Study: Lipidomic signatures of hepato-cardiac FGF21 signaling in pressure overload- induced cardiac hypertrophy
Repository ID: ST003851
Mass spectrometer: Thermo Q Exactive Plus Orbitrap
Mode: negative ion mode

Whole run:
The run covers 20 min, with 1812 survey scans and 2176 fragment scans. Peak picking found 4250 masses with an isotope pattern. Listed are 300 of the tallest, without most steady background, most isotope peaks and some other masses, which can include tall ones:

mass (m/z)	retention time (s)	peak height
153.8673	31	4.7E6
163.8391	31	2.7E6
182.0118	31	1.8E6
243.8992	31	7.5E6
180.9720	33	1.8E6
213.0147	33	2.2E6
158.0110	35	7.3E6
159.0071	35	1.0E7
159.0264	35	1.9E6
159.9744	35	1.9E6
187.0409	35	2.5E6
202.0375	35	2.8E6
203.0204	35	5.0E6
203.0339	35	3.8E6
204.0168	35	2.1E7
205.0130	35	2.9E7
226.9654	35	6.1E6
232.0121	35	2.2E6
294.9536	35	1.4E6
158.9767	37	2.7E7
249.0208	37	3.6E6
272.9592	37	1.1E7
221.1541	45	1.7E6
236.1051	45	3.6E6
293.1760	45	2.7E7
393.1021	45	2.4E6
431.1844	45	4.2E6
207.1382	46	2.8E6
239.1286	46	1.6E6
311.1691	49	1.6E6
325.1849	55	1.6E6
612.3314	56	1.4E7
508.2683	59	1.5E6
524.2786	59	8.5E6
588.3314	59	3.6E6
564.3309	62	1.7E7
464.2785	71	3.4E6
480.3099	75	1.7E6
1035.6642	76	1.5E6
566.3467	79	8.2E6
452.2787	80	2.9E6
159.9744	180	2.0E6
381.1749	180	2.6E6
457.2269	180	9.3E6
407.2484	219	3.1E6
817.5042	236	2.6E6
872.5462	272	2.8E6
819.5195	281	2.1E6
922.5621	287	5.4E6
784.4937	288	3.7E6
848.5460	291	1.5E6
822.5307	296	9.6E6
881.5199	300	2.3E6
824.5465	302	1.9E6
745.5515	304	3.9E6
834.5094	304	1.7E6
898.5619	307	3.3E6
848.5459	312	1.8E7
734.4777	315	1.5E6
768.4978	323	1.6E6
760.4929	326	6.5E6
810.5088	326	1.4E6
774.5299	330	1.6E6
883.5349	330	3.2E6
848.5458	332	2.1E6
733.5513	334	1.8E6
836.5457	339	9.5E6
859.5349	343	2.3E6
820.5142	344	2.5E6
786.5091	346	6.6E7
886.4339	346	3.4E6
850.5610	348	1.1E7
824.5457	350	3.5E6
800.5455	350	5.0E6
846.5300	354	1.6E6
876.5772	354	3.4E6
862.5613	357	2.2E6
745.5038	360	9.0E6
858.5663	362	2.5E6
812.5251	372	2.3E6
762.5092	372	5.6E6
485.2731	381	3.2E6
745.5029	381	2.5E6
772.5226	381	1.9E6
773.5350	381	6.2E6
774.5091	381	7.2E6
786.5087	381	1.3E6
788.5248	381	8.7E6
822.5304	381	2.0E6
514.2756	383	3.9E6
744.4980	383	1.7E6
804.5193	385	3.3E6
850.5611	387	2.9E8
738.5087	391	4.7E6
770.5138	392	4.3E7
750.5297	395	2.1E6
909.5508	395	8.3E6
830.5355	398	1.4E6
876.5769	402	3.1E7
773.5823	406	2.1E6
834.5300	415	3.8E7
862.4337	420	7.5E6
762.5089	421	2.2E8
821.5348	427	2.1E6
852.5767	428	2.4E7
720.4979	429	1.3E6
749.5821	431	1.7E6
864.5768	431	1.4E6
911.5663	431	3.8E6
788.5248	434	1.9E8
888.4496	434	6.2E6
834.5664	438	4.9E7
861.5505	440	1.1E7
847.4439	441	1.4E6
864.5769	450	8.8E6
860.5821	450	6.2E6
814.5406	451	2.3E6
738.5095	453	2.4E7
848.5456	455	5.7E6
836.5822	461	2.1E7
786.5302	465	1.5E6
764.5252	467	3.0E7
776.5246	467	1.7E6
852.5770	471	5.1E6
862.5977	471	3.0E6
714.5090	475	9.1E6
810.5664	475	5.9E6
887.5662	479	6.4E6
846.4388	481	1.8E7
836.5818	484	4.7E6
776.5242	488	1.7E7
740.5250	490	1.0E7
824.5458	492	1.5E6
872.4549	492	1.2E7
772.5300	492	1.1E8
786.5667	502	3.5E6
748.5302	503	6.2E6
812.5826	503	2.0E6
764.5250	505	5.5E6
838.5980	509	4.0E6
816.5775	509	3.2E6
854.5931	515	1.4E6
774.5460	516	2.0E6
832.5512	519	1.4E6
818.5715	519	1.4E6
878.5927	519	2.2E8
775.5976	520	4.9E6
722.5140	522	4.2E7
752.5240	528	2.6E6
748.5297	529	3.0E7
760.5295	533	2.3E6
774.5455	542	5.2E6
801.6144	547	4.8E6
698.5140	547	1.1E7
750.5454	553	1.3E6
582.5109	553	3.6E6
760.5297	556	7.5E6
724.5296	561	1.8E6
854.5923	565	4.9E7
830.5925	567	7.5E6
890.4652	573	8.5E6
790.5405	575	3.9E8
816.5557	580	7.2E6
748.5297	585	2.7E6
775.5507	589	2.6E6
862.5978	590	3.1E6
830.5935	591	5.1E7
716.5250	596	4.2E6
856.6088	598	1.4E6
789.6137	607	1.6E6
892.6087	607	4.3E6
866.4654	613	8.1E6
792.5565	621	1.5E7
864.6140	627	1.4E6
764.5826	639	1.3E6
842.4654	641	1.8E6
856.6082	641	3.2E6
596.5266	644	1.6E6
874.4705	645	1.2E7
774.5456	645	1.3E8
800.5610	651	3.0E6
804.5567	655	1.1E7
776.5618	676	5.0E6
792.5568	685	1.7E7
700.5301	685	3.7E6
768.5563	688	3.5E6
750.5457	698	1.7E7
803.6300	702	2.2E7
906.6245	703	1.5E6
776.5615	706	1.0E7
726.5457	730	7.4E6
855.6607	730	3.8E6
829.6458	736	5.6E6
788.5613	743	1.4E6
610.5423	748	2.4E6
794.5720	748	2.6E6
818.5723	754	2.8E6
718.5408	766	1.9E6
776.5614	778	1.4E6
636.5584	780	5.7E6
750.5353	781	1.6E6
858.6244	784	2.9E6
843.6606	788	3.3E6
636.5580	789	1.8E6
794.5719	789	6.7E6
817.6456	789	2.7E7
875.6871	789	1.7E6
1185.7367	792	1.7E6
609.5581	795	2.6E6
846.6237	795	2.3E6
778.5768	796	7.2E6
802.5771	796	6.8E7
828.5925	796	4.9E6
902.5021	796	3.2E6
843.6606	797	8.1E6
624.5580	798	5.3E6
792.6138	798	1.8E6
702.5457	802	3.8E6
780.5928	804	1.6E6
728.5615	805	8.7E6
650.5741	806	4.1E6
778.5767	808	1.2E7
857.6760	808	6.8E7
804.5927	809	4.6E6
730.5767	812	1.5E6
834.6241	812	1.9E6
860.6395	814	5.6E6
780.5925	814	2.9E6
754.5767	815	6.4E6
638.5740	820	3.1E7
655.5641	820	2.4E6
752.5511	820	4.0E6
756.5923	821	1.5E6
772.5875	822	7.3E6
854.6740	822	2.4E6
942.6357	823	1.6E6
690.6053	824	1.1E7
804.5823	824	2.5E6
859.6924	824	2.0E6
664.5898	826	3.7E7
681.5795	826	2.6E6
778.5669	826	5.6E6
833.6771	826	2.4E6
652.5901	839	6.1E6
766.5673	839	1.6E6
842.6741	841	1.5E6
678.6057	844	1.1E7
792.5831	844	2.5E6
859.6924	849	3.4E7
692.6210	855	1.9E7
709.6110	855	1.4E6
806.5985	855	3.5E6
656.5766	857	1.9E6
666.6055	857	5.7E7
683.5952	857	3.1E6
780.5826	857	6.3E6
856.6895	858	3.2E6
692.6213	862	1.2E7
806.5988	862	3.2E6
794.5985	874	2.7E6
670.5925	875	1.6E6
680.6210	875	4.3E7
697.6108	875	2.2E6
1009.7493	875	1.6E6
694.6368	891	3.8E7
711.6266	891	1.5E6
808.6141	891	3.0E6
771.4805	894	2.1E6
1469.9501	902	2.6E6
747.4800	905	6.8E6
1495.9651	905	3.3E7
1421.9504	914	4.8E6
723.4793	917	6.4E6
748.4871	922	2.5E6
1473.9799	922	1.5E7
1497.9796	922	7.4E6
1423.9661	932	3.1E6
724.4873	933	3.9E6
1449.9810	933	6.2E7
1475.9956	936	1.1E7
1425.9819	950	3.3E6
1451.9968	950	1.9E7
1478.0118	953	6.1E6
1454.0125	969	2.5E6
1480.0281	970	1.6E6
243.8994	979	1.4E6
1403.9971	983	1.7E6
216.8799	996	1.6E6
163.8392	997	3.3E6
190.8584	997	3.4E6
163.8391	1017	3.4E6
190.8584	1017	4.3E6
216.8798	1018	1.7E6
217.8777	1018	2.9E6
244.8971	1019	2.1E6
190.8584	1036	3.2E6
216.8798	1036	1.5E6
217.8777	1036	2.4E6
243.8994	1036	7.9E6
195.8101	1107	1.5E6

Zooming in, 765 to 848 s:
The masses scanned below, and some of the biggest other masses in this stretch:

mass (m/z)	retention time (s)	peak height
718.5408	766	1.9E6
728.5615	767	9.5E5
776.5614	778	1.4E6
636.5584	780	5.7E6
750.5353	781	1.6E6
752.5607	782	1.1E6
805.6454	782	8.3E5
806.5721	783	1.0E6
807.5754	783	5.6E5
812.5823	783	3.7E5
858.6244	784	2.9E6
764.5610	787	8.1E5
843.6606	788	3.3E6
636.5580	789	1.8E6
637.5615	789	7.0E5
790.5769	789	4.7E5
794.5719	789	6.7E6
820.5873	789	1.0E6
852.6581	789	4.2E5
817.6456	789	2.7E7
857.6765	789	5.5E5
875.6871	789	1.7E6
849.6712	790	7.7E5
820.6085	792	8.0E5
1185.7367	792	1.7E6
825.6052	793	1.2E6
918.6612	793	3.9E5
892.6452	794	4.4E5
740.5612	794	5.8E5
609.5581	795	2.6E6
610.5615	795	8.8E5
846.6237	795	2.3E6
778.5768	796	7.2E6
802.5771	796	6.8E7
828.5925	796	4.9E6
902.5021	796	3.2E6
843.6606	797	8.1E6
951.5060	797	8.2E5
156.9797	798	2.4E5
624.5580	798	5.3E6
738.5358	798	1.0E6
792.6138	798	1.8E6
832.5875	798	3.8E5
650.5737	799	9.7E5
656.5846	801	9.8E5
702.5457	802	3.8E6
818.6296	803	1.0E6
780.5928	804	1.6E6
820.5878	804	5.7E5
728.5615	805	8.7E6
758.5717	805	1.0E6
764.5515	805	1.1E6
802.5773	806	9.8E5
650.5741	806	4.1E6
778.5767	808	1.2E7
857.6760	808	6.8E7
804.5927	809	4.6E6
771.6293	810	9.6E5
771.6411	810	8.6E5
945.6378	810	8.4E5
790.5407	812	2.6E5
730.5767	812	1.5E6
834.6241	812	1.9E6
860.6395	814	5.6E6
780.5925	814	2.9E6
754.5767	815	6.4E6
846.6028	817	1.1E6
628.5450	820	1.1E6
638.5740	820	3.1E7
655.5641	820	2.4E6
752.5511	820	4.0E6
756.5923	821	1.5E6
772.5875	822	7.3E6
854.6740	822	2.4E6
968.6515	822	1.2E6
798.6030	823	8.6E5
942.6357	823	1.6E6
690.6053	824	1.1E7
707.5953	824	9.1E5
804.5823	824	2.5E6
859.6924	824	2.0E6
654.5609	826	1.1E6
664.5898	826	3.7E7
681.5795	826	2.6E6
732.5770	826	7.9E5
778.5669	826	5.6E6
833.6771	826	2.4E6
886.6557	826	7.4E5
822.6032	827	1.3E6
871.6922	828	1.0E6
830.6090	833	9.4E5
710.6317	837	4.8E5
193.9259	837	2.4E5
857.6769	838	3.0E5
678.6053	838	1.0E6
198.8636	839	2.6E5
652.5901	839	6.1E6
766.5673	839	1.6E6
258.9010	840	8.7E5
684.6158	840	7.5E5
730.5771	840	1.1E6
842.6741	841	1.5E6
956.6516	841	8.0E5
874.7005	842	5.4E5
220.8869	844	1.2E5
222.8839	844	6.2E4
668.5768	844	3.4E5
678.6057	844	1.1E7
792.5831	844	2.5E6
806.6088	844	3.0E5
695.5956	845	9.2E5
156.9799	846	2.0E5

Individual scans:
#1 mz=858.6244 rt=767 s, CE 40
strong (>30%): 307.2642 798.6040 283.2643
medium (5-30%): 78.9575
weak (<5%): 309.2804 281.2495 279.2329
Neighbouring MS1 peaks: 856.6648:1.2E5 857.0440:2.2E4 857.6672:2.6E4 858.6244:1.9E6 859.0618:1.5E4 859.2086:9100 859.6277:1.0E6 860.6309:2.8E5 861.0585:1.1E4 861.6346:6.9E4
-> Level 3: PC 18:0_20:2 | C46H88NO8P | [M+HCOO]-. Chain lengths come from the fragments; sn-positions and double-bond positions are open.
Peak assignments: 283.2643 C18H35O2-; 307.2642 C20H35O2-; 309.2804 C20H37O2-

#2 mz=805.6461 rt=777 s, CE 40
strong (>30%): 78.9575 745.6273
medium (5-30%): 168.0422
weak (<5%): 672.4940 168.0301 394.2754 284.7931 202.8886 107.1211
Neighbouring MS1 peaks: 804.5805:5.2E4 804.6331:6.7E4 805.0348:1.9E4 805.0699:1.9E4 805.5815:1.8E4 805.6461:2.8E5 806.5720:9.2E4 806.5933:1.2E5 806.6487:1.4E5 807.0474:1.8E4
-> Ion formula probably C44H90N2O8P-. Some main peaks are unassigned, so the spectrum may be mixed.

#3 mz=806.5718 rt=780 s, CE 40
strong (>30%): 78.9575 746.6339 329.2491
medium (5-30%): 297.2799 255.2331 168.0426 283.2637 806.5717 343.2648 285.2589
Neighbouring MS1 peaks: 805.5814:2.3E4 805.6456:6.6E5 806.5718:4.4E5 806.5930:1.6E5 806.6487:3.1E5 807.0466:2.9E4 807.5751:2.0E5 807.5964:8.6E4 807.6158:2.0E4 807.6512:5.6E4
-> Ion formula probably C46H81NO8P-. The spectrum may be mixed.

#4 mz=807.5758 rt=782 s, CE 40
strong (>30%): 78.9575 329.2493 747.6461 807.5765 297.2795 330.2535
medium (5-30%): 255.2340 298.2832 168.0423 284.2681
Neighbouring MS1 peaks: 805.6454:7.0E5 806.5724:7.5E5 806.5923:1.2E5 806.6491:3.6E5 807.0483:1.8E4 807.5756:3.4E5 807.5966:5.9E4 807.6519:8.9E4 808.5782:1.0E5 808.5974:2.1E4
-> Ion formula probably C46H81NO8P-. The selected precursor is its M+1 isotope peak.

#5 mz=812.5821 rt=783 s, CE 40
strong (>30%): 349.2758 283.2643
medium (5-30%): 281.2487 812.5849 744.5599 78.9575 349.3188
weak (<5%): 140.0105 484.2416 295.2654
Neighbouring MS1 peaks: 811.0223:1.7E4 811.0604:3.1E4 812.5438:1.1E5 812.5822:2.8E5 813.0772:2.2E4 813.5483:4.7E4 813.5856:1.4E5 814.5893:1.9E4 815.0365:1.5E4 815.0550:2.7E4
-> C45H83NO9P-; most likely C45H84NO9P as [M-H]-. No structure assigned. Confidence 0.71.
Chance of each structure for C45H84NO9P [M-H]-: CCCCCCCCCCCCCCCCCC(=O)OCC(COP(=O)(O)OCCN)OC(=O)CCCCCCCCCCc1oc(CCCCC)c(C)c1C (in silico) (16%); none of these (84%)
Peak assignments: 281.2487 C18H33O2-; 283.2643 C18H35O2-; 812.5849 C45H83NO9P- (precursor)

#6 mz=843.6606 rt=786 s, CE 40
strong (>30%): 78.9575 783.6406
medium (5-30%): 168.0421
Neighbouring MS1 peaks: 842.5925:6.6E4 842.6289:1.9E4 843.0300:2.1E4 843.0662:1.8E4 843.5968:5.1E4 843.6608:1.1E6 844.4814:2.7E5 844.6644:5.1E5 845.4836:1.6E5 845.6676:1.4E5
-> SM 41:2;O2, C46H91N2O6P, [M+HCOO]-; sphingomyelin by its class-specific fragments. Only the total of carbons and double bonds is known.
Peak assignments: 168.0421 C4H11NO4P-

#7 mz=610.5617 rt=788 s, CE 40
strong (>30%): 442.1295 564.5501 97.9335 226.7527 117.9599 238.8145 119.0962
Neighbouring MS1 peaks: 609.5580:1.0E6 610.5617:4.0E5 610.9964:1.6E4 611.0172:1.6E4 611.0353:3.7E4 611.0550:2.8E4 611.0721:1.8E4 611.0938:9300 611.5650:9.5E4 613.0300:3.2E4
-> Reads as inorganic or metal-containing ion. Confidence 0.65.

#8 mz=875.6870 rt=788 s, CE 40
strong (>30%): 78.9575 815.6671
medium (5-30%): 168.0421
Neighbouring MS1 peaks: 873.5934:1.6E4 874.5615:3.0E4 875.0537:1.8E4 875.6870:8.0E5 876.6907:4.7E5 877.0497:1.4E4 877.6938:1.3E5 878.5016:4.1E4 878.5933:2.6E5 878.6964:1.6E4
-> Ion formula probably C48H96N2O9P-. Some main peaks are unassigned, so the spectrum may be mixed.

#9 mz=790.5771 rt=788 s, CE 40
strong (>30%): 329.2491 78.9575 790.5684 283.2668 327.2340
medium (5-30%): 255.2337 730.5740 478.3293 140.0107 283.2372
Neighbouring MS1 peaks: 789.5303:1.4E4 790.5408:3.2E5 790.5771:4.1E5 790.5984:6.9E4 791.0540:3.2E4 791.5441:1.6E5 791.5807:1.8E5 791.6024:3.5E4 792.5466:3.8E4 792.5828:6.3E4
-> Ion formula probably C46H81NO7P-. The spectrum may be mixed.

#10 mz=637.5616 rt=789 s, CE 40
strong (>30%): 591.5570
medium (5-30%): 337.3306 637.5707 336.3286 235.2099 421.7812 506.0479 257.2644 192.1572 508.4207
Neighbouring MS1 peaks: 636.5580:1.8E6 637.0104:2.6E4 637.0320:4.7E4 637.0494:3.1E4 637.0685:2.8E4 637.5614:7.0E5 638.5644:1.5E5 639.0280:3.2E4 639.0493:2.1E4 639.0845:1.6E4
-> Ion formula C39H74NO5-; adduct and structure open. The selected precursor is its M+1 isotope peak.

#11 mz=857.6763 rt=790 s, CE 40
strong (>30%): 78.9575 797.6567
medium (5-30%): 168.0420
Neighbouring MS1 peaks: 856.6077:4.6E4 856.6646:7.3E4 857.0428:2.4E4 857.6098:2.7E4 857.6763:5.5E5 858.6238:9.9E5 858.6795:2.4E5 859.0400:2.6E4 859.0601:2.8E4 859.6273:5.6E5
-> Level 3: SM 42:2;O2 | C47H93N2O6P | [M+HCOO]-. Sum composition; the individual chains are not resolved.
Peak assignments: 168.0420 C4H11NO4P-

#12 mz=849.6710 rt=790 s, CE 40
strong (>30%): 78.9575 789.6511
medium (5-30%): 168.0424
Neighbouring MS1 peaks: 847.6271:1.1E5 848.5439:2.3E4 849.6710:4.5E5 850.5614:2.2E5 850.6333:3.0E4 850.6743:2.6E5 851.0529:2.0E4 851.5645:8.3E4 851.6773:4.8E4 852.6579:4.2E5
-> Ion formula C46H94N2O9P-; adduct and structure open. Some main peaks are unassigned, so the spectrum may be mixed.

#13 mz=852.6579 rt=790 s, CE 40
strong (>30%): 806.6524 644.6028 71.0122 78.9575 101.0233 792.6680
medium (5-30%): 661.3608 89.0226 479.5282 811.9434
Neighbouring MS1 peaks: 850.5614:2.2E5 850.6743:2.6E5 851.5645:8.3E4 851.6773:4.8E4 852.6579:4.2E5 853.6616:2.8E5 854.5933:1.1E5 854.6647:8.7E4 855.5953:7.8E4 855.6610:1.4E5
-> Ion formula probably C49H90NO10-.

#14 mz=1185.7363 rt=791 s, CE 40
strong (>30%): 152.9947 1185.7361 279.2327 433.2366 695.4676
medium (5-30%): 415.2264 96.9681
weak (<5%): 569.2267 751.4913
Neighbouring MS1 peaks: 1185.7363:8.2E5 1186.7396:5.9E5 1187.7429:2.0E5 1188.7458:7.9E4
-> C63H111O16P2-; most likely C63H112O16P2 as [M-H]-. No structure assigned. Confidence 0.74. Likely class: Glycerophospholipids.
Chance of each structure for C63H112O16P2 [M-H]-: CCCCCC=CCC=CCCCCCCCC(=O)OCC(O)COP(=O)(O)OCC(O)COP(=O)(O)OCC(COC(=O)CCCCCCCC=CCC=CCCCCC)OC(=O)CCCCCCCC=CCC=CCCCCC (43%); 1,2,2'-trilinoleoyl-,1'-monolysocardiolipin, CCCCCC=CCC=CCCCCCCCC(=O)OCC(COP(=O)(O)OCC(O)COP(=O)(O)OCC(CO)OC(=O)CCCCCCCC=CCC=CCCCCC)OC(=O)CCCCCCCC=CCC=CCCCCC (15%); none of these (42%)
Peak assignments: 152.9947 C3H6O5P-; 279.2327 C18H31O2-; 415.2264 C28H31O3-; 433.2366 C21H38O7P-; 751.4913 C42H72O9P-; 1185.7361 C63H111O16P2- (precursor)

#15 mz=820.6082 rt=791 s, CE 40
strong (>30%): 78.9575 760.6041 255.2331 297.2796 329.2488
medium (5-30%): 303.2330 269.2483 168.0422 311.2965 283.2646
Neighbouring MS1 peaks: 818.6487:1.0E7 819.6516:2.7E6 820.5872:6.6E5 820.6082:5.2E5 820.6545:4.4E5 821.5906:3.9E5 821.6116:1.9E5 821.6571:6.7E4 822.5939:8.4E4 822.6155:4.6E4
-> Ion formula C44H87NO10P-; adduct and structure open. Confidence 0.97. Likely class: Glycerophospholipids. The spectrum may be mixed.
Peak assignments: 168.0422 C4H11NO4P-; 255.2331 C16H31O2-; 269.2483 C17H33O2-; 283.2646 C18H35O2-; 297.2796 C19H37O2-; 303.2330 C20H31O2-; 329.2488 C22H33O2-

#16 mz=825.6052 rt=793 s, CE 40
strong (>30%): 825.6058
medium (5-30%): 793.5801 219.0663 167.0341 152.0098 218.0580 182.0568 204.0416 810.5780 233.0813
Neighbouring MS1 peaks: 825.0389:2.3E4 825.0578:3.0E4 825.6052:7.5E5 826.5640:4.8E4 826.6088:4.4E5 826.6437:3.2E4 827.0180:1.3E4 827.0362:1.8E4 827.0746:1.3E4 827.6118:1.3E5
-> Ion formula probably C54H81O6-. Confidence 0.66. Likely class: Prenol lipids.
Peak assignments: 167.0341 C8H7O4-; 218.0580 C12H10O4-•; 219.0663 C12H11O4-; 233.0813 C13H13O4-; 810.5780 C53H78O6-•; 825.6058 C54H81O6- (precursor)

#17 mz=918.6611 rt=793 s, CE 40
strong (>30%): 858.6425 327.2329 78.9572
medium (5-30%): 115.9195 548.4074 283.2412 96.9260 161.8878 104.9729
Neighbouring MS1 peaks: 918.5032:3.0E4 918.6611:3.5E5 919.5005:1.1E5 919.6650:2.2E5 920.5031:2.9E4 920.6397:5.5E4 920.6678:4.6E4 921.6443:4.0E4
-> Ion formula C53H93NO9P-; adduct and structure open.

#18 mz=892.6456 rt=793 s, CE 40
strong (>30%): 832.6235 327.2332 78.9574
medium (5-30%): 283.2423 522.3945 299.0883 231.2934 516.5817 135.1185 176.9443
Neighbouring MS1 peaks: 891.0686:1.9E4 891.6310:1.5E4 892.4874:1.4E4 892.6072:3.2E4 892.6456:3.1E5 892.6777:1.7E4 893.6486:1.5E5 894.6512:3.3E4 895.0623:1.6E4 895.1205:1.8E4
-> Likely the lipid PC O-42:6 (C50H90NO7P, [M+HCOO]-). Confidence 0.75.
Peak assignments: 135.1185 C10H15-; 283.2423 C21H31-; 327.2332 C22H31O2-; 522.3945 C34H52NO3-; 832.6235 C49H87NO7P- loss of C2H4O2

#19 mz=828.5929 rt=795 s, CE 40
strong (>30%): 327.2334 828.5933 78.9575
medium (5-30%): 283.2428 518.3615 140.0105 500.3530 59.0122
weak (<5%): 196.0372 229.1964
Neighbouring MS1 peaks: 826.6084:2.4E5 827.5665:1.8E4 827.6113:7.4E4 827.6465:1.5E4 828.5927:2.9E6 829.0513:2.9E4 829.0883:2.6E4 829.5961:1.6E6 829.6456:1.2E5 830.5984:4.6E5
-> C49H83NO7P-; most likely C49H84NO7P as [M-H]-. No structure assigned. Confidence 0.98. Likely class: Glycerophospholipids.
Peak assignments: 196.0372 C5H11NO5P-; 283.2428 C21H31-; 327.2334 C22H31O2-; 518.3615 C27H53NO6P-; 828.5933 C49H83NO7P- (precursor)

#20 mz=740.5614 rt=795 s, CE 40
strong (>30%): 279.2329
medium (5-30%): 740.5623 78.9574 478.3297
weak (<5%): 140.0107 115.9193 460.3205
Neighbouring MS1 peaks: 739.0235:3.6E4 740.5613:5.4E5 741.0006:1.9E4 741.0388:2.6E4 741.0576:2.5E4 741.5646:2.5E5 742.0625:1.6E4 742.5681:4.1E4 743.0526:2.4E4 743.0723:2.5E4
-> Ion formula probably C42H79NO7P-.
Peak assignments: 279.2329 C18H31O2-; 478.3297 C24H49NO6P-; 740.5623 C42H79NO7P- (precursor)

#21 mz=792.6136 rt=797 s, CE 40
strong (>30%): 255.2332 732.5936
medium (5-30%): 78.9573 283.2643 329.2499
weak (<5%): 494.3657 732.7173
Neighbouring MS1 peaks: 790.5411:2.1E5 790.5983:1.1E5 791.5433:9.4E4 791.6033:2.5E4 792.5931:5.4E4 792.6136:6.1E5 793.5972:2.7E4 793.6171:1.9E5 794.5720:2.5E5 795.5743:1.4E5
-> A weak lead: PC O-34:0, C42H86NO7P, [M+HCOO]-. Confidence 0.67.
Peak assignments: 255.2332 C16H31O2-; 283.2643 C18H35O2-

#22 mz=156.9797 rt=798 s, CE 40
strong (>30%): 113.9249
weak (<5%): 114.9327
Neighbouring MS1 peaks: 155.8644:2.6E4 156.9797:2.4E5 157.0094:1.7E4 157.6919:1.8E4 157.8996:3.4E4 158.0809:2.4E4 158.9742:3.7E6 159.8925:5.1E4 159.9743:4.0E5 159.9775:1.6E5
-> Reads as inorganic or metal-containing ion. Confidence 0.80.

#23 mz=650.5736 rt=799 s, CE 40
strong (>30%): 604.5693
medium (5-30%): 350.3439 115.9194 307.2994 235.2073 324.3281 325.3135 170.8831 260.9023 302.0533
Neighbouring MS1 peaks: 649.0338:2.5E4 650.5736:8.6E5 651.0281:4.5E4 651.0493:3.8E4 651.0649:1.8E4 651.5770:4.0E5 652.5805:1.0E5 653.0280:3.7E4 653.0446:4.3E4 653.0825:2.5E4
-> Ion formula C40H76NO5-; adduct and structure open.

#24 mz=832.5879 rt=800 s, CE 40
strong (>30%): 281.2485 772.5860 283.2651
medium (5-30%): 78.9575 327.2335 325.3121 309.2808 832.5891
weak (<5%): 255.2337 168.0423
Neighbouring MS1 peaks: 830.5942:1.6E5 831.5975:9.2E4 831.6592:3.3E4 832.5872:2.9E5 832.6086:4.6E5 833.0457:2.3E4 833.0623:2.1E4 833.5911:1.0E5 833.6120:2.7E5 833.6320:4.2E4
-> Likely the lipid PC 40:6 (C48H84NO8P, [M-H]-). The spectrum may be mixed.

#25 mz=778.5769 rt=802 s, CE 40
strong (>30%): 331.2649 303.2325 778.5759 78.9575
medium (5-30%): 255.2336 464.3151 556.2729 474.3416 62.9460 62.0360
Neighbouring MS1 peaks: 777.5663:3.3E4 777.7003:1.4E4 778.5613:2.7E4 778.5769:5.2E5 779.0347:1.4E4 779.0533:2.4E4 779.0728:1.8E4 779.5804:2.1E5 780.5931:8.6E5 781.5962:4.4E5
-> C45H81NO7P-; most likely C45H82NO7P as [M-H]-. No structure assigned. Confidence 0.94. Likely class: Glycerophospholipids.
Peak assignments: 255.2336 C16H31O2-; 303.2325 C20H31O2-; 331.2649 C22H35O2-; 464.3151 C23H47NO6P-; 778.5759 C45H81NO7P- (precursor)

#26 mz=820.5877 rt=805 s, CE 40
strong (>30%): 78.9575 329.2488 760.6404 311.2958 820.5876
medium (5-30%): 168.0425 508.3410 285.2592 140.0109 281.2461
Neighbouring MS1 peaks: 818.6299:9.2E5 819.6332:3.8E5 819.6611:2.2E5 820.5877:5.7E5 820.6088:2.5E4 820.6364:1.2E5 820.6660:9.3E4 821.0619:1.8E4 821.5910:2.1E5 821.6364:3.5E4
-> phosphatidylethanolamine; PE 20:0_22:5; C47H84NO8P; [M-H]-. Chain lengths come from the fragments; sn-positions and double-bond positions are open.
Peak assignments: 140.0109 C2H7NO4P-; 168.0425 C4H11NO4P-; 285.2592 C21H33-; 311.2958 C20H39O2-; 329.2488 C22H33O2-; 508.3410 C25H51NO7P-; 820.5876 C47H83NO8P- (precursor)

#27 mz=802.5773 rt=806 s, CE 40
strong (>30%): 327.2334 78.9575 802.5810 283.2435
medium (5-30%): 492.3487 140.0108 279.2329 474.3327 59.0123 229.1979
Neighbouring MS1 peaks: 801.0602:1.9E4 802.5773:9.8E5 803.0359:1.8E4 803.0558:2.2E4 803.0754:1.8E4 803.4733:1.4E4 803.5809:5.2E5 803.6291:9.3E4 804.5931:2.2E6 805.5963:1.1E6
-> C47H81NO7P-; most likely C47H82NO7P as [M-H]-. No structure assigned. Confidence 0.98. Likely class: Glycerophospholipids.
Peak assignments: 140.0108 C2H7NO4P-; 279.2329 C18H31O2-; 283.2435 C21H31-; 327.2334 C22H31O2-; 492.3487 C32H46NO3-; 802.5810 C47H81NO7P- (precursor)

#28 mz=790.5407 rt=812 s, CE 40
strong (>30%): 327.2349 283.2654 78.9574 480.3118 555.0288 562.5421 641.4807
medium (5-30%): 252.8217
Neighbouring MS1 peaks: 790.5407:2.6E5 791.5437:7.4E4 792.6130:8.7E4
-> Ion formula C45H77NO8P-; adduct and structure open. This scan alone may not settle the call.

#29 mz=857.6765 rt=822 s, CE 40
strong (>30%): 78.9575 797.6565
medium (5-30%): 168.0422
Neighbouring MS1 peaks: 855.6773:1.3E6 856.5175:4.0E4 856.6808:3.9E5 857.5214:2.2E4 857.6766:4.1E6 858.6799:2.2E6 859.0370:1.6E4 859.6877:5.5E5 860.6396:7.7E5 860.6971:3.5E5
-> SM 42:2;O2, C47H93N2O6P, [M+HCOO]-; sphingomyelin by its class-specific fragments. Only the total of carbons and double bonds is known.
Peak assignments: 168.0422 C4H11NO4P-

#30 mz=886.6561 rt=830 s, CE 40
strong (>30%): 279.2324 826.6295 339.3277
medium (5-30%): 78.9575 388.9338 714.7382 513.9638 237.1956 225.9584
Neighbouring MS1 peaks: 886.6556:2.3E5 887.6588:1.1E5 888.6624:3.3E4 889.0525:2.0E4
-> Level 3: PC 18:2_22:0 | C48H92NO8P | [M+HCOO]-.
Peak assignments: 279.2324 C18H31O2-

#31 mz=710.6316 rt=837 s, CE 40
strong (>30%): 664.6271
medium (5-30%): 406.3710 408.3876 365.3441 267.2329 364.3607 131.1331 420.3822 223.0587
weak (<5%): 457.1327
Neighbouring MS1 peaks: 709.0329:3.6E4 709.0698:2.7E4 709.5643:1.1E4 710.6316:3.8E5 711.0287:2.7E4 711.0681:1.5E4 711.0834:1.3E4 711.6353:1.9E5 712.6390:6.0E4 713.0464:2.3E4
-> Ion formula C43H84NO6-; adduct and structure open. This scan alone may not settle the call.

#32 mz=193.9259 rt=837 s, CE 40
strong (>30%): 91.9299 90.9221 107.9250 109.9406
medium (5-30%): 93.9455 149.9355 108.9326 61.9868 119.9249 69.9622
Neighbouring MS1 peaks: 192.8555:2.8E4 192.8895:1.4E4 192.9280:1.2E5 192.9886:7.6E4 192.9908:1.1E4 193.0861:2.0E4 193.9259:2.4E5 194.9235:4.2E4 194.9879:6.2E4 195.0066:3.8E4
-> Reads as inorganic or metal-containing ion. Confidence 0.80.

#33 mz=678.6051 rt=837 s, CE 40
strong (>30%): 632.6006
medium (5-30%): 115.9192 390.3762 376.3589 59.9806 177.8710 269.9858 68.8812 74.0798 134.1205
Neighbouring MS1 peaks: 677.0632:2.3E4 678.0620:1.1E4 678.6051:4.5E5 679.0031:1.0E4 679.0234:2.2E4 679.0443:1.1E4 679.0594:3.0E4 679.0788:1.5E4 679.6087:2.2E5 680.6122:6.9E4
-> Ion formula probably C42H80NO5-. This scan alone may not settle the call.

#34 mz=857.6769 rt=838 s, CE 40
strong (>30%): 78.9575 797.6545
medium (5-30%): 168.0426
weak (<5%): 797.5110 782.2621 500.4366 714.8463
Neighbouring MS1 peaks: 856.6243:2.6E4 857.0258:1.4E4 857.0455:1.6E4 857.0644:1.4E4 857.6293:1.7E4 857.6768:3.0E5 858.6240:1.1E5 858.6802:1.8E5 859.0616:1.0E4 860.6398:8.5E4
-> Lipid: SM 42:2;O2 (C47H93N2O6P, [M+HCOO]-).
Peak assignments: 168.0426 C4H11NO4P-; 797.6545 C46H90N2O6P- loss of C2H4O2

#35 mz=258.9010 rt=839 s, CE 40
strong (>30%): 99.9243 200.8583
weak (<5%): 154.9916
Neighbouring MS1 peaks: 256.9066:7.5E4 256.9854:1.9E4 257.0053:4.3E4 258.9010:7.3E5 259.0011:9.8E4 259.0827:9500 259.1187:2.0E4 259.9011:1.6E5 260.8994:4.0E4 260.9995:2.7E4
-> Reads as inorganic or metal-containing ion. Confidence 0.80.

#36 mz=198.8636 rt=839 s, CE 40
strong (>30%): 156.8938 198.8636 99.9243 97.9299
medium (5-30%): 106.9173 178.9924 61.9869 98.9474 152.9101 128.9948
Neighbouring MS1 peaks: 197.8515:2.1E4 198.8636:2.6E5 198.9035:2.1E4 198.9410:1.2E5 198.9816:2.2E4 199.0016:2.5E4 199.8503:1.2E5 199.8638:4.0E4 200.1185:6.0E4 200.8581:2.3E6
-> Reads as inorganic or metal-containing ion. Confidence 0.80. The spectrum may be mixed.

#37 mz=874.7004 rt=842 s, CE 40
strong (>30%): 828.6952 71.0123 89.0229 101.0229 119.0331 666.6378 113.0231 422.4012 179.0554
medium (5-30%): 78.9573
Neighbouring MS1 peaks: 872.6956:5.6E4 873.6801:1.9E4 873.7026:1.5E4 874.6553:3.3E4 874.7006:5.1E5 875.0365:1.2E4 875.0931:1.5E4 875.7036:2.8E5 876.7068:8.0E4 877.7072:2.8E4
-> Ion formula C49H96NO11-; adduct and structure open.

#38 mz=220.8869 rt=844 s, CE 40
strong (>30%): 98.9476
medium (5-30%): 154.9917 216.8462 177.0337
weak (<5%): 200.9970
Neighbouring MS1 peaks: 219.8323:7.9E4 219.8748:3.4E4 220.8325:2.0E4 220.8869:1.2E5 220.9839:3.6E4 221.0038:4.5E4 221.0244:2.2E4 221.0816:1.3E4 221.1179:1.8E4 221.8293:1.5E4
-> Reads as inorganic or metal-containing ion. Confidence 0.80. The spectrum may be mixed.

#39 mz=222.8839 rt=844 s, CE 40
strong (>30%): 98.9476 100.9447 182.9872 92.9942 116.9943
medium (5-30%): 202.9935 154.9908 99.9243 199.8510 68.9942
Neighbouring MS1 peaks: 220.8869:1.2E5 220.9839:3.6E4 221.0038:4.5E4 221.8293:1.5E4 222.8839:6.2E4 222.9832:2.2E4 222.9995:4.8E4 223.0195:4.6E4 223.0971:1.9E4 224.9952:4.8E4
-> Reads as inorganic or metal-containing ion. Confidence 0.80. The spectrum may be mixed.

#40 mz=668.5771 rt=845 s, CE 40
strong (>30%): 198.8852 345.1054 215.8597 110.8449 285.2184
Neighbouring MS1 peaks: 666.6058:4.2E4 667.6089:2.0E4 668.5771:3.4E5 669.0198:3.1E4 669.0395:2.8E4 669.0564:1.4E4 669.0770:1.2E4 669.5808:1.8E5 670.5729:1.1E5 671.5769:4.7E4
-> Reads as inorganic or metal-containing ion. Confidence 0.65.

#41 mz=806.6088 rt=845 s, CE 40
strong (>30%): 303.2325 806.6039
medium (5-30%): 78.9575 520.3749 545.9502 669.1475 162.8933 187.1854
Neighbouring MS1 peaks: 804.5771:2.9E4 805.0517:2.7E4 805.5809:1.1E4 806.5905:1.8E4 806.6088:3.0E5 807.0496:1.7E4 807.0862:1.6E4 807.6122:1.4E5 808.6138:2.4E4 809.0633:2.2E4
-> A weak lead: PE O-42:5, C47H86NO7P, [M-H]-. Confidence 0.67.
Peak assignments: 303.2325 C20H31O2-; 806.6039 C47H85NO7P- (precursor)

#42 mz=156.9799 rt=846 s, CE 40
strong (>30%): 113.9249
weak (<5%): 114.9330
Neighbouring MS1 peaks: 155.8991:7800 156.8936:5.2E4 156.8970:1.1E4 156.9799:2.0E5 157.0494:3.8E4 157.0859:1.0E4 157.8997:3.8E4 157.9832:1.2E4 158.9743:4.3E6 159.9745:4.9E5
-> Reads as inorganic or metal-containing ion. Confidence 0.80.

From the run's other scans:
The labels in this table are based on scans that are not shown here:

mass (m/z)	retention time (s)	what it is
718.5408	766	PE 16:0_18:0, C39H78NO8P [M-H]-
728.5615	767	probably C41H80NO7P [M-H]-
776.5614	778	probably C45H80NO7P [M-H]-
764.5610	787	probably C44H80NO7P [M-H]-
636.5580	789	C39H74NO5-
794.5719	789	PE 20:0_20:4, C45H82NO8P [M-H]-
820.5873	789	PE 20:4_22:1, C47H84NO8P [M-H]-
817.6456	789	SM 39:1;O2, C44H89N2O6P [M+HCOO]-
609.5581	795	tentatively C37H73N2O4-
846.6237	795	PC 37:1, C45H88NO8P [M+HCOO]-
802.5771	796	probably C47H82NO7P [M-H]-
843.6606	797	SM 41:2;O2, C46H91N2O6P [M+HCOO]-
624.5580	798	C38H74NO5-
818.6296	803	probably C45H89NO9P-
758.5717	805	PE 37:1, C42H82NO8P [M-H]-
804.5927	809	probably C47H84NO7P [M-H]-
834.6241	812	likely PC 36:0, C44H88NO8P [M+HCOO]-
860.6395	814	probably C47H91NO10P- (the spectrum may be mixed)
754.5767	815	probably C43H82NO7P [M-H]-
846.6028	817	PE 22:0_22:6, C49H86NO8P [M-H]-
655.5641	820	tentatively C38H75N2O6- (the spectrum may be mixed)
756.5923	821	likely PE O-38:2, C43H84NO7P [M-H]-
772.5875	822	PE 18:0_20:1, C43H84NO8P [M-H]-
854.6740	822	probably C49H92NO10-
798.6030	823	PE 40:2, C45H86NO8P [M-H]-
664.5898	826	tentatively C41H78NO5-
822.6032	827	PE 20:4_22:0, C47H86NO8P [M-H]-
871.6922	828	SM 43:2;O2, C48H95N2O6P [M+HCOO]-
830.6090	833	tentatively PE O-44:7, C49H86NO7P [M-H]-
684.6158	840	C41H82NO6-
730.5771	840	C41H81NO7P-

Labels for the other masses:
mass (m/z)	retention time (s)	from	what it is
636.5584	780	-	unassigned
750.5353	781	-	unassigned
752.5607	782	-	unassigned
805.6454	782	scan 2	tentatively C44H90N2O8P- (the spectrum may be mixed)
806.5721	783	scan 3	tentatively C46H81NO8P- (the spectrum may be mixed)
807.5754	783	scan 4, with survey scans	probably an isotope peak of 806.5721
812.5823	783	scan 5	probably C45H84NO9P [M-H]-
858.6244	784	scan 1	PC 18:0_20:2, C46H88NO8P [M+HCOO]-
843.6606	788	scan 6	SM 41:2;O2, C46H91N2O6P [M+HCOO]-
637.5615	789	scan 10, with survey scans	probably an isotope peak of 636.5580
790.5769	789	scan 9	tentatively C46H81NO7P- (the spectrum may be mixed)
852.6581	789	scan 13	tentatively C49H90NO10-
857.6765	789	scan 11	SM 42:2;O2, C47H93N2O6P [M+HCOO]-
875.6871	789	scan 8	tentatively C48H96N2O9P- (the spectrum may be mixed)
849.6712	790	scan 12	probably C46H94N2O9P- (the spectrum may be mixed)
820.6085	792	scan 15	C44H87NO10P- (the spectrum may be mixed)
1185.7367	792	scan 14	probably C63H112O16P2 [M-H]-
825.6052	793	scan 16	tentatively C54H81O6-
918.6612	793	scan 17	probably C53H93NO9P-
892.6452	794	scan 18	likely PC O-42:6, C50H90NO7P [M+HCOO]-
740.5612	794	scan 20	tentatively C42H79NO7P-
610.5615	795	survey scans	probably an isotope peak of 609.5581
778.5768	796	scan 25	probably C45H82NO7P [M-H]-
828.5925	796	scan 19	probably C49H84NO7P [M-H]-
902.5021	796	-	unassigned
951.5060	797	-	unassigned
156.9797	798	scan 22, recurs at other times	probably an inorganic or metal-containing ion (perhaps background, or a peak's tail)
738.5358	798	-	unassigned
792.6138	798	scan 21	tentatively PC O-34:0, C42H86NO7P [M+HCOO]-
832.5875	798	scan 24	likely PC 40:6, C48H84NO8P [M-H]- (the spectrum may be mixed)
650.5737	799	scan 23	probably C40H76NO5-
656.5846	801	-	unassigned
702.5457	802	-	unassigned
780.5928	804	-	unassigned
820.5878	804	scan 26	PE 20:0_22:5, C47H84NO8P [M-H]-
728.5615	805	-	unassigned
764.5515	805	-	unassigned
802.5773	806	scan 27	probably C47H82NO7P [M-H]-
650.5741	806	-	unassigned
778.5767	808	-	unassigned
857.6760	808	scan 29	SM 42:2;O2, C47H93N2O6P [M+HCOO]-
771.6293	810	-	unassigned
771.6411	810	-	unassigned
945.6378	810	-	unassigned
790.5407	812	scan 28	probably C45H77NO8P-
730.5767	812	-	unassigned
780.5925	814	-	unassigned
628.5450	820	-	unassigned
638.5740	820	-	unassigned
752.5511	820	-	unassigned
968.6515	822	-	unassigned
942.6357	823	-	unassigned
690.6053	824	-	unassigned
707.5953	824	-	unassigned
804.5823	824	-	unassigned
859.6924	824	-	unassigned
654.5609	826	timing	probably [M+Cl]- of the molecule that gives 664.5898 (tentatively C40H77NO3)
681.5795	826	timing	probably [M+NO3]- of the molecule that gives 664.5898 (tentatively C40H77NO3)
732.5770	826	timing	probably [M+HCOO+HCOONa]- of the molecule that gives 664.5898 (tentatively C40H77NO3)
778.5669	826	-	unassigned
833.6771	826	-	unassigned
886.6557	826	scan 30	PC 18:2_22:0, C48H92NO8P [M+HCOO]-
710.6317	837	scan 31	probably C43H84NO6-
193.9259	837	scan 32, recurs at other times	probably an inorganic or metal-containing ion (perhaps background, or a peak's tail)
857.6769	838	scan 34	SM 42:2;O2, C47H93N2O6P [M+HCOO]-
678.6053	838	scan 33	tentatively C42H80NO5-
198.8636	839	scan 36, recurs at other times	probably an inorganic or metal-containing ion (perhaps background, or a peak's tail)
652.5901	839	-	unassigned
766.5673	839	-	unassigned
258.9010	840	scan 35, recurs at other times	probably an inorganic or metal-containing ion (perhaps background, or a peak's tail)
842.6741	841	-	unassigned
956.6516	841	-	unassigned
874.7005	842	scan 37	probably C49H96NO11-
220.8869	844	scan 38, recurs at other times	probably an inorganic or metal-containing ion (perhaps background, or a peak's tail)
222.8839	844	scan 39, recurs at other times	probably an inorganic or metal-containing ion (perhaps background, or a peak's tail)
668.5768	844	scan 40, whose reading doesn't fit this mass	unassigned
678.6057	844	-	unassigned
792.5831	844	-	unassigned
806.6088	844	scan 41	tentatively PE O-42:5, C47H86NO7P [M-H]-
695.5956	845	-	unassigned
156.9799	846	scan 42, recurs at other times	probably an inorganic or metal-containing ion (perhaps background, or a peak's tail)

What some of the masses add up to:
- At 826 s, 4 masses probably come from one molecule, C40H77NO3: 664.5898 [M+HCOO]-, 654.5609 [M+Cl]-, 681.5795 [M+NO3]- and 732.5770 [M+HCOO+HCOONa]-.